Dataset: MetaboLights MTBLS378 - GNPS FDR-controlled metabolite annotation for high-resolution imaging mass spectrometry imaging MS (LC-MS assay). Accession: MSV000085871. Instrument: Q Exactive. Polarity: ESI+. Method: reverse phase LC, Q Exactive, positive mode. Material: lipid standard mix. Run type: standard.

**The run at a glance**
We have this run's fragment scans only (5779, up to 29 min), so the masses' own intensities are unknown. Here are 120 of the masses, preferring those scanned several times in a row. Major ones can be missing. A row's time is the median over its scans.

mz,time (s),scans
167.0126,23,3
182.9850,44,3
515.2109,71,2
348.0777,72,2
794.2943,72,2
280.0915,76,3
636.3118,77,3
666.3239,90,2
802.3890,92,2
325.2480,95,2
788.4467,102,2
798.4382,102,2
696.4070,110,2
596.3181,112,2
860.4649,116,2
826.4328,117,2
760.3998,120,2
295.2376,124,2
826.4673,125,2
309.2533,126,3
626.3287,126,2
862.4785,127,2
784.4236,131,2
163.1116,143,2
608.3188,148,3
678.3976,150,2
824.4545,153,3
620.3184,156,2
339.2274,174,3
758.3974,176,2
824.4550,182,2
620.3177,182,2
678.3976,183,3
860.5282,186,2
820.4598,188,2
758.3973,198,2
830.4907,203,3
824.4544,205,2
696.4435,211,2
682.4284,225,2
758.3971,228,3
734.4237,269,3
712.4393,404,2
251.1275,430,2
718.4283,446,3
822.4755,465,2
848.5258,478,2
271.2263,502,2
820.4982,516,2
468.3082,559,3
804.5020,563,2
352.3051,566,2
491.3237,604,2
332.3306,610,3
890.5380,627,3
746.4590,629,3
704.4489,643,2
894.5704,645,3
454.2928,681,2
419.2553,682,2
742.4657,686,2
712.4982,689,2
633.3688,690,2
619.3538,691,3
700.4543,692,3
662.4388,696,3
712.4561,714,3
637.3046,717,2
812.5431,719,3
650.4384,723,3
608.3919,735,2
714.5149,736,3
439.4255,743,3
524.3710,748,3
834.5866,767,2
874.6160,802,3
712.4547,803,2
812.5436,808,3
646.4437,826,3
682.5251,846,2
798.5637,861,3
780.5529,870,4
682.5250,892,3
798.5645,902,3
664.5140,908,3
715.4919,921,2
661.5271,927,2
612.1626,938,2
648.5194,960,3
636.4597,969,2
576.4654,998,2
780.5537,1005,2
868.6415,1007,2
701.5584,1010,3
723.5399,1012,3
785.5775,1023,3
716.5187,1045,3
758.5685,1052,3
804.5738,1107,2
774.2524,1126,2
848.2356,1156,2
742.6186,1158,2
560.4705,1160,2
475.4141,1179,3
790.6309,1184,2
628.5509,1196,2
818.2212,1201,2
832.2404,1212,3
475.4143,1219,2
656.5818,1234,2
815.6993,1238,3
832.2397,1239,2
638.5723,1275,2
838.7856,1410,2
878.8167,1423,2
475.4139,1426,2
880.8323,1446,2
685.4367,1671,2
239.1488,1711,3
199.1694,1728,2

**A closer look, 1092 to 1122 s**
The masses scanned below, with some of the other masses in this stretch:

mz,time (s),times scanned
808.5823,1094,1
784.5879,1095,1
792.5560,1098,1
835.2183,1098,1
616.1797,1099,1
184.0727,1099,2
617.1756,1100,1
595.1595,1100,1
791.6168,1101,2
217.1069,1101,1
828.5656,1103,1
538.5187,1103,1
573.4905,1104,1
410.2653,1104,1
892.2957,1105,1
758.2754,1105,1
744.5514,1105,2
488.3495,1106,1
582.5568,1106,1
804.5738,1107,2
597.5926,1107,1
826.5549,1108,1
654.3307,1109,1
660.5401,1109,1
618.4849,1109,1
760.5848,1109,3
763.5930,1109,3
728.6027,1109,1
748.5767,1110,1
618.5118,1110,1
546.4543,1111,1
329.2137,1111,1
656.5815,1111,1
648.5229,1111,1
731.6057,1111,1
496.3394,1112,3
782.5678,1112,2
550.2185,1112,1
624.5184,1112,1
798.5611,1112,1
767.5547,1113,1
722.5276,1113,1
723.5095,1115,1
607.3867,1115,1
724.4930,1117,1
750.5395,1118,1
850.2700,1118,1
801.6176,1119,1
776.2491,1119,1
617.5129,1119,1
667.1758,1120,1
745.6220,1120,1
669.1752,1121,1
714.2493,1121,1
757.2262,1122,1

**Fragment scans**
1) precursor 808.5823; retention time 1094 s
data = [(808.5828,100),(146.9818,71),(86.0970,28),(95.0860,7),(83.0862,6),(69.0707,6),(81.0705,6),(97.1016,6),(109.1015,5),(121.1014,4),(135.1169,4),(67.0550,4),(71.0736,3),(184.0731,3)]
C44H84NNaO8P+; most likely C44H84NO8P as [M+Na]+. No structure assigned. Likely class: Glycerophospholipids.
Peak assignments:
  67.0550 C5H7+
  69.0707 C5H9+
  81.0705 C6H9+
  83.0862 C6H11+
  86.0970 C5H12N+
  95.0860 C7H11+
  97.1016 C7H13+
  109.1015 C8H13+
  121.1014 C9H13+
  135.1169 C10H15+
  146.9818 C2H5NaO4P+
  808.5828 precursor

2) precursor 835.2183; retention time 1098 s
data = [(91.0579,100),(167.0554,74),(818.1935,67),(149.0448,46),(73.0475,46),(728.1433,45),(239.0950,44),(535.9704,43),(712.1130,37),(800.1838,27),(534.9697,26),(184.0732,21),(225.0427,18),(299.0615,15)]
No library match. No confident formula. Precursor loses NH3 to 818.1935, H2O + NH3 to 800.1838.

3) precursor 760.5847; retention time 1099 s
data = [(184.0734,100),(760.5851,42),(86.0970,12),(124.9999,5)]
phosphatidylcholine; PC 34:1; C42H82NO8P; [M+H]+. Sum composition; the individual chains are not resolved.
Peak assignments:
  86.0970 C5H12N+
  760.5851 precursor

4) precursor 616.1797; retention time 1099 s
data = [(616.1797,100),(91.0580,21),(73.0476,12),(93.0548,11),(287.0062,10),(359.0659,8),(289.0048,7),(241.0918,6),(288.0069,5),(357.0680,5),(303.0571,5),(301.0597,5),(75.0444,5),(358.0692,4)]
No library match. No confident formula. Fragments with one fitting formula: 93.0548 C3H9O3+, 75.0444 C3H7O2+.

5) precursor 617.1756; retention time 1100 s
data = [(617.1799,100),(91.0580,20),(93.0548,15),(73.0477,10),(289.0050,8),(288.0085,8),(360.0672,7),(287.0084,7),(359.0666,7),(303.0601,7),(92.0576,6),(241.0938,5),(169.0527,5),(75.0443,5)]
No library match. No confident formula. Fragments with one fitting formula: 93.0548 C3H9O3+, 75.0443 C3H7O2+.

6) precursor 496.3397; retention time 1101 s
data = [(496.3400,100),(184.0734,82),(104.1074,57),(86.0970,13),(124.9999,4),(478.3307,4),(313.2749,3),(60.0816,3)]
Level 3: LPC 16:0 | C24H50NO7P | [M+H]+.
Peak assignments:
  86.0970 C5H12N+
  104.1074 C5H14NO+
  313.2749 C19H37O3+ loss of C5H14NO4P
  478.3307 C24H49NO6P+ loss of H2O
  496.3400 precursor

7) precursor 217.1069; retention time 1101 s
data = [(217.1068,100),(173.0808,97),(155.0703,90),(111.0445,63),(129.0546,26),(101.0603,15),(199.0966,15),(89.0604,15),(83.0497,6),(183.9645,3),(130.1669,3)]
Tentatively Lactone G (AA-DEG), O=C1CCCCC(=O)OCCOCCO1 (C10H16O5, [M+H]+).
Peak assignments:
  83.0497 C5H7O+ loss of C5H10O4
  89.0604 C4H9O2+ loss of C6H8O3
  101.0603 C5H9O2+ loss of C5H8O3
  111.0445 C6H7O2+ loss of C4H10O3
  129.0546 C6H9O3+ loss of C4H8O2
  155.0703 C8H11O3+ loss of C2H6O2
  173.0808 C8H13O4+ loss of C2H4O
  199.0966 C10H15O4+ loss of H2O
  217.1068 precursor
Candidates for C10H16O5 [M+H]+, with the chance of each:
  62% Lactone G (AA-DEG), O=C1CCCCC(=O)OCCOCCO1
  38% not listed

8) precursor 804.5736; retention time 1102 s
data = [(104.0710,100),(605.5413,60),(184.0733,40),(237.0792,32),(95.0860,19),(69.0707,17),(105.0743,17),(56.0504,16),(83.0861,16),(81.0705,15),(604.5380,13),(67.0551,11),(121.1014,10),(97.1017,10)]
Best ion formula, uncertain: C43H83NO10P+. Likely class: Glycerophospholipids.
Peak assignments:
  67.0551 C5H7+
  69.0707 C5H9+
  81.0705 C6H9+
  83.0861 C6H11+
  95.0860 C7H11+
  97.1017 C7H13+
  121.1014 C9H13+
  237.0792 C15H11NO2+•
  605.5413 C38H71NO4+•

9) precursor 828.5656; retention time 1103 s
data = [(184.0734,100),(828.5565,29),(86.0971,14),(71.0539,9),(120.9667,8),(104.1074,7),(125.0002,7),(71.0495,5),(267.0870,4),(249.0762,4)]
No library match. No confident formula. Fragments with one fitting formula: 104.1074 C5H14NO+, 86.0971 C5H12N+, 71.0495 C4H7O+.

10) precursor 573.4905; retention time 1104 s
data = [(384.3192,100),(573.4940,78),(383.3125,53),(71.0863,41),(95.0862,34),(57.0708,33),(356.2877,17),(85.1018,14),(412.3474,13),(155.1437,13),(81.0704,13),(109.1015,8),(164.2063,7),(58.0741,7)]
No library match. No confident formula. Fragments with one fitting formula: 155.1437 C10H19O+, 109.1015 C8H13+, 95.0862 C7H11+, 85.1018 C6H13+, 81.0704 C6H9+, 71.0863 C5H11+.

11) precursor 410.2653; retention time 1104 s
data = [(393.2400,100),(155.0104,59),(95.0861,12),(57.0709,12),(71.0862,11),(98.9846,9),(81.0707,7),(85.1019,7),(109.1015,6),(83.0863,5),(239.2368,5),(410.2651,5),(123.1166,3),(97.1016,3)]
Ion formula C19H41NO6P+; adduct and structure open.

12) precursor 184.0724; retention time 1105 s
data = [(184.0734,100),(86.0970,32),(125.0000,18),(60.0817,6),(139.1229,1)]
Ion formula C5H15NO4P+; adduct and structure open. May be an in-source fragment.
Peak assignments:
  60.0817 C3H10N+ loss of C2H5O4P
  86.0970 C5H12N+ loss of H3PO4

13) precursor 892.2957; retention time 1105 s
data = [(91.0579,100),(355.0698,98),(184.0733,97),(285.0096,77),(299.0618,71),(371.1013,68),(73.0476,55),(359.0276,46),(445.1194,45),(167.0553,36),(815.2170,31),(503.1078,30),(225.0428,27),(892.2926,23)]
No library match. No confident formula.

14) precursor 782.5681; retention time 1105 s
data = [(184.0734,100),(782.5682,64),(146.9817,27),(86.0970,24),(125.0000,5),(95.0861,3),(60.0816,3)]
Ion formula C42H82NNaO8P+; adduct and structure open. Likely class: Glycerophospholipids.
Peak assignments:
  86.0970 C5H12N+
  146.9817 C2H5NaO4P+
  782.5682 precursor

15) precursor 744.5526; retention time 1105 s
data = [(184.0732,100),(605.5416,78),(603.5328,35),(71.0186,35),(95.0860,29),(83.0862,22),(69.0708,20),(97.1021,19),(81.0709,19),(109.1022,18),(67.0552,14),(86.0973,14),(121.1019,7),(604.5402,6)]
Ion formula C41H79NO8P+; adduct and structure open. Likely class: Glycerophospholipids.
Peak assignments:
  67.0552 C5H7+
  69.0708 C5H9+
  81.0709 C6H9+
  83.0862 C6H11+
  86.0973 C5H12N+
  95.0860 C7H11+
  97.1021 C7H13+
  109.1022 C8H13+
  121.1019 C9H13+
  605.5416 C38H71NO4+•

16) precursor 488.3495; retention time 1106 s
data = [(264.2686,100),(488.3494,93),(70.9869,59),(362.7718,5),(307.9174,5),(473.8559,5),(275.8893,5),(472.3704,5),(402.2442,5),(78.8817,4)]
Best ion formula, uncertain: C26H51NO5P+.

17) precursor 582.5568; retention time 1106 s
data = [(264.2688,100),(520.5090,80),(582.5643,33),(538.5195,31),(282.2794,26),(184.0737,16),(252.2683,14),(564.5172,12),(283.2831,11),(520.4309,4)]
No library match. Ranked ion formulas (unconfirmed): C35H72N3O3+, score 0.09.

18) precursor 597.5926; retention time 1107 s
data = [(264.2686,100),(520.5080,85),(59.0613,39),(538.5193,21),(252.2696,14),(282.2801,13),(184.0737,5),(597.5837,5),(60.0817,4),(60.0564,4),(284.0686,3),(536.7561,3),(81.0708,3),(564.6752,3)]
Best ion formula, uncertain: C37H77N2O3+.

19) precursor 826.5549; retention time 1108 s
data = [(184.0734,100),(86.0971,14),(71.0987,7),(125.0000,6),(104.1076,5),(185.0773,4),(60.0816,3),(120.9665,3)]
Best ion formula, uncertain: C43H82NNaO10P+. This scan alone may not settle the call.
Peak assignments:
  86.0971 C5H12N+
  104.1076 C5H14NO+

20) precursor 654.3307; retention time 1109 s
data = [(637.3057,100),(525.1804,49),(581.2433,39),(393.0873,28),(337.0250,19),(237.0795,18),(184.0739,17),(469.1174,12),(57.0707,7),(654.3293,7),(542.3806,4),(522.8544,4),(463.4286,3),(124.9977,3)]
C33H54NO8P2+; most likely C33H50O8P2 as [M+NH4]+. No structure assigned.
Peak assignments:
  57.0707 C4H9+
  237.0795 C15H11NO2+•
  337.0250 C11H15O8P2+
  393.0873 C15H23O8P2+
  525.1804 C25H35O8P2+ loss of C8H19N
  581.2433 C29H43O8P2+ loss of C4H11N
  637.3057 C33H51O8P2+ loss of NH3
  654.3293 precursor
Candidates for C33H50O8P2 [M+NH4]+, with the chance of each:
  36% CC(C)(C)c1ccc(OP2(=O)OCC3(CO2)COP(=O)(Oc2ccc(C(C)(C)C)cc2C(C)(C)C)OC3)c(C(C)(C)C)c1
  64% not listed

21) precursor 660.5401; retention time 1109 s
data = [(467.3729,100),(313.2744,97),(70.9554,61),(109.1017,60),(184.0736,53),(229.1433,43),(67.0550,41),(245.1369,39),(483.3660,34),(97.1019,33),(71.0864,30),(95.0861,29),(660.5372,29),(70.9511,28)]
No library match. No confident formula. Fragments with one fitting formula: 109.1017 C8H13+, 97.1019 C7H13+, 95.0861 C7H11+, 71.0864 C5H11+, 67.0550 C5H7+.

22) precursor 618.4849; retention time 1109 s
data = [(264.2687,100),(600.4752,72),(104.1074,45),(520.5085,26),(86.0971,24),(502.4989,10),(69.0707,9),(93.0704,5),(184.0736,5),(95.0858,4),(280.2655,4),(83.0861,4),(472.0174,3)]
Likely the lipid CerP 34:1;O2 (C34H68NO6P, [M+H]+).
Peak assignments:
  69.0707 C5H9+
  86.0971 C5H12N+
  93.0704 C7H9+
  95.0858 C7H11+
  104.1074 C5H14NO+
  264.2687 C18H34N+
  600.4752 C34H67NO5P+ loss of H2O

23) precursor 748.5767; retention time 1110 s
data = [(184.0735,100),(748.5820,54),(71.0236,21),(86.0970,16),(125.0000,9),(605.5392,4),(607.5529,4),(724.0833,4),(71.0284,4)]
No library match. No confident formula. Fragments with one fitting formula: 86.0970 C5H12N+, 71.0236 C2H3N2O+.

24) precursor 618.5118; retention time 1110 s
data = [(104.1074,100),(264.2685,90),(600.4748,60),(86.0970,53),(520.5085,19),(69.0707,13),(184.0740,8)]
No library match. No confident formula. Fragments with one fitting formula: 104.1074 C5H14NO+, 86.0970 C5H12N+, 69.0707 C5H9+. Possible markers: 104.1074 (choline).

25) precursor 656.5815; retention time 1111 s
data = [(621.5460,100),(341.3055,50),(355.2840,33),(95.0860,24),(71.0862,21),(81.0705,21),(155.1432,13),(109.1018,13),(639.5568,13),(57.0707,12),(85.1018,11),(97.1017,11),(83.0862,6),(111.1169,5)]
Best ion formula, uncertain: C39H78NO6+.
Peak assignments:
  57.0707 C4H9+
  71.0862 C5H11+
  81.0705 C6H9+
  83.0862 C6H11+
  85.1018 C6H13+
  95.0860 C7H11+
  97.1017 C7H13+
  109.1018 C8H13+
  111.1169 C8H15+
  155.1432 C10H19O+
  341.3055 C21H41O3+
  621.5460 C39H73O5+ loss of H2O + NH3
  639.5568 C39H75O6+ loss of NH3

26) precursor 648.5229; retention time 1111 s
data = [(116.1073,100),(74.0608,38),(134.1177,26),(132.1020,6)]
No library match. Ranked ion formulas (unconfirmed): C36H74NO6S+, score 0.10. Fragments with one fitting formula: 134.1177 C6H16NO2+, 116.1073 C6H14NO+, 74.0608 C3H8NO+.

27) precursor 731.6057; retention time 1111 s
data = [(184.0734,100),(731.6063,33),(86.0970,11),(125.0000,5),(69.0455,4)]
Fragments are those of a sphingomyelin. Mass fits SM 36:1;O2, C41H83N2O6P, as [M+H]+.
Peak assignments:
  69.0455 C3H5N2+
  86.0970 C5H12N+
  731.6063 precursor

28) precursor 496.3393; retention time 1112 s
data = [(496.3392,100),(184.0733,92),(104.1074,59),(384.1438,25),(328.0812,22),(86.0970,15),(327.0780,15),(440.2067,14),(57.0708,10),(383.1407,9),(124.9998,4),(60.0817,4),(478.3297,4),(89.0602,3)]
Level 3: LPC 16:0 | C24H50NO7P | [M+H]+.
Peak assignments:
  57.0708 C4H9+
  60.0817 C3H10N+
  86.0970 C5H12N+
  104.1074 C5H14NO+
  496.3392 precursor

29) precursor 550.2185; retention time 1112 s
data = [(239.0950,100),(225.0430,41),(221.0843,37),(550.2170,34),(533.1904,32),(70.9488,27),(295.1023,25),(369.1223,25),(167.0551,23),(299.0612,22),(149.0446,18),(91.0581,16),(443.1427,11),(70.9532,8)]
Likely siloxane background ion.

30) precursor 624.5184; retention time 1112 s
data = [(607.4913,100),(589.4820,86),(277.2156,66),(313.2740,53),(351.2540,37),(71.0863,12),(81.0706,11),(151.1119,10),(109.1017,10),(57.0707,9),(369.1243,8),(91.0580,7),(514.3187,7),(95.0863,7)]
Ion formula C37H70NO6+; adduct and structure open. This scan alone may not settle the call.

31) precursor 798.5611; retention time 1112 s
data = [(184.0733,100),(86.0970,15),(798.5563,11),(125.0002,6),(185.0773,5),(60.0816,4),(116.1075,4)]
[M+H]+ of PC 36:4;O, C44H80NO9P.
Peak assignments:
  60.0816 C3H10N+
  86.0970 C5H12N+

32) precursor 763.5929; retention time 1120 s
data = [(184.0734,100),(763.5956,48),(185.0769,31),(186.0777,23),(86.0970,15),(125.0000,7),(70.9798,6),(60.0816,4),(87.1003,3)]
Best ion formula, uncertain: C41H84N2O8P+.
Peak assignments:
  86.0970 C5H12N+
  763.5956 precursor

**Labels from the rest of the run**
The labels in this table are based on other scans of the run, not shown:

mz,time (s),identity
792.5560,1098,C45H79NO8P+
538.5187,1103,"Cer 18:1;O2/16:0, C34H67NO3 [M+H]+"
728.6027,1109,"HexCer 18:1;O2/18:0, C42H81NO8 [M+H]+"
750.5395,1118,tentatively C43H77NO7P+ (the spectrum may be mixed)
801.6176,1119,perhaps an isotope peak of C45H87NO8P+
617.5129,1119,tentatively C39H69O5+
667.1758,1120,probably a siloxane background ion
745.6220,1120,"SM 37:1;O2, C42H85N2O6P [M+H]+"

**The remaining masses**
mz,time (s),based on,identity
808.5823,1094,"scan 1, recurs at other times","probably C44H84NO8P [M+Na]+ (perhaps background, or a peak's tail)"
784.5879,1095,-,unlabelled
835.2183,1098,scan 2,unlabelled
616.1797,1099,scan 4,unlabelled
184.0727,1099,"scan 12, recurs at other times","C5H15NO4P+ (perhaps background, or a peak's tail)"
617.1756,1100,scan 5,unlabelled
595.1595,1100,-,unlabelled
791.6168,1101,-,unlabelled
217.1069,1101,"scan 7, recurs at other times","tentatively Lactone G (AA-DEG), C10H16O5 [M+H]+, usually a lab contaminant (perhaps background, or a peak's tail)"
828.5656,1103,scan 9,unlabelled
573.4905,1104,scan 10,unlabelled
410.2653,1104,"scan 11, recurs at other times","probably C19H41NO6P+ (perhaps background, or a peak's tail)"
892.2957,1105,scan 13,unlabelled
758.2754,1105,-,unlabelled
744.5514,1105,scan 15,C41H79NO8P+
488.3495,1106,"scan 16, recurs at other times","tentatively C26H51NO5P+ (perhaps background, or a peak's tail)"
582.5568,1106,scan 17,unlabelled
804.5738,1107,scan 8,tentatively C43H83NO10P+
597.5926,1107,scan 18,tentatively C37H77N2O3+
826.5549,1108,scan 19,tentatively C43H82NNaO10P+
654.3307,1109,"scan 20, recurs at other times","probably C33H50O8P2 [M+NH4]+ (perhaps background, or a peak's tail)"
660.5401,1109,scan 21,unlabelled
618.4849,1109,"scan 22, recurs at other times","likely CerP 34:1;O2, C34H68NO6P [M+H]+ (perhaps background, or a peak's tail)"
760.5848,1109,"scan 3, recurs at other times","PC 34:1, C42H82NO8P [M+H]+ (perhaps background, or a peak's tail)"
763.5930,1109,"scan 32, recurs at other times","tentatively C41H84N2O8P+ (perhaps background, or a peak's tail)"
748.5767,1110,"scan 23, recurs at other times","unlabelled (perhaps background, or a peak's tail)"
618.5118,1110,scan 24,unlabelled
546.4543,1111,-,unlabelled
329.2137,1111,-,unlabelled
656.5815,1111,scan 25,tentatively C39H78NO6+
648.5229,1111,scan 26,unlabelled
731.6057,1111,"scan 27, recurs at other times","SM 36:1;O2, C41H83N2O6P [M+H]+ (perhaps background, or a peak's tail)"
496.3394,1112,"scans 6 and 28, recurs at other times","LPC 16:0, C24H50NO7P [M+H]+ (perhaps background, or a peak's tail)"
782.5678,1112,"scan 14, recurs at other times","C42H82NNaO8P+ (perhaps background, or a peak's tail)"
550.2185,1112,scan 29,probably a siloxane background ion
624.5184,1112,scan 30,probably C37H70NO6+
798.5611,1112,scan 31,"PC 36:4;O, C44H80NO9P [M+H]+"
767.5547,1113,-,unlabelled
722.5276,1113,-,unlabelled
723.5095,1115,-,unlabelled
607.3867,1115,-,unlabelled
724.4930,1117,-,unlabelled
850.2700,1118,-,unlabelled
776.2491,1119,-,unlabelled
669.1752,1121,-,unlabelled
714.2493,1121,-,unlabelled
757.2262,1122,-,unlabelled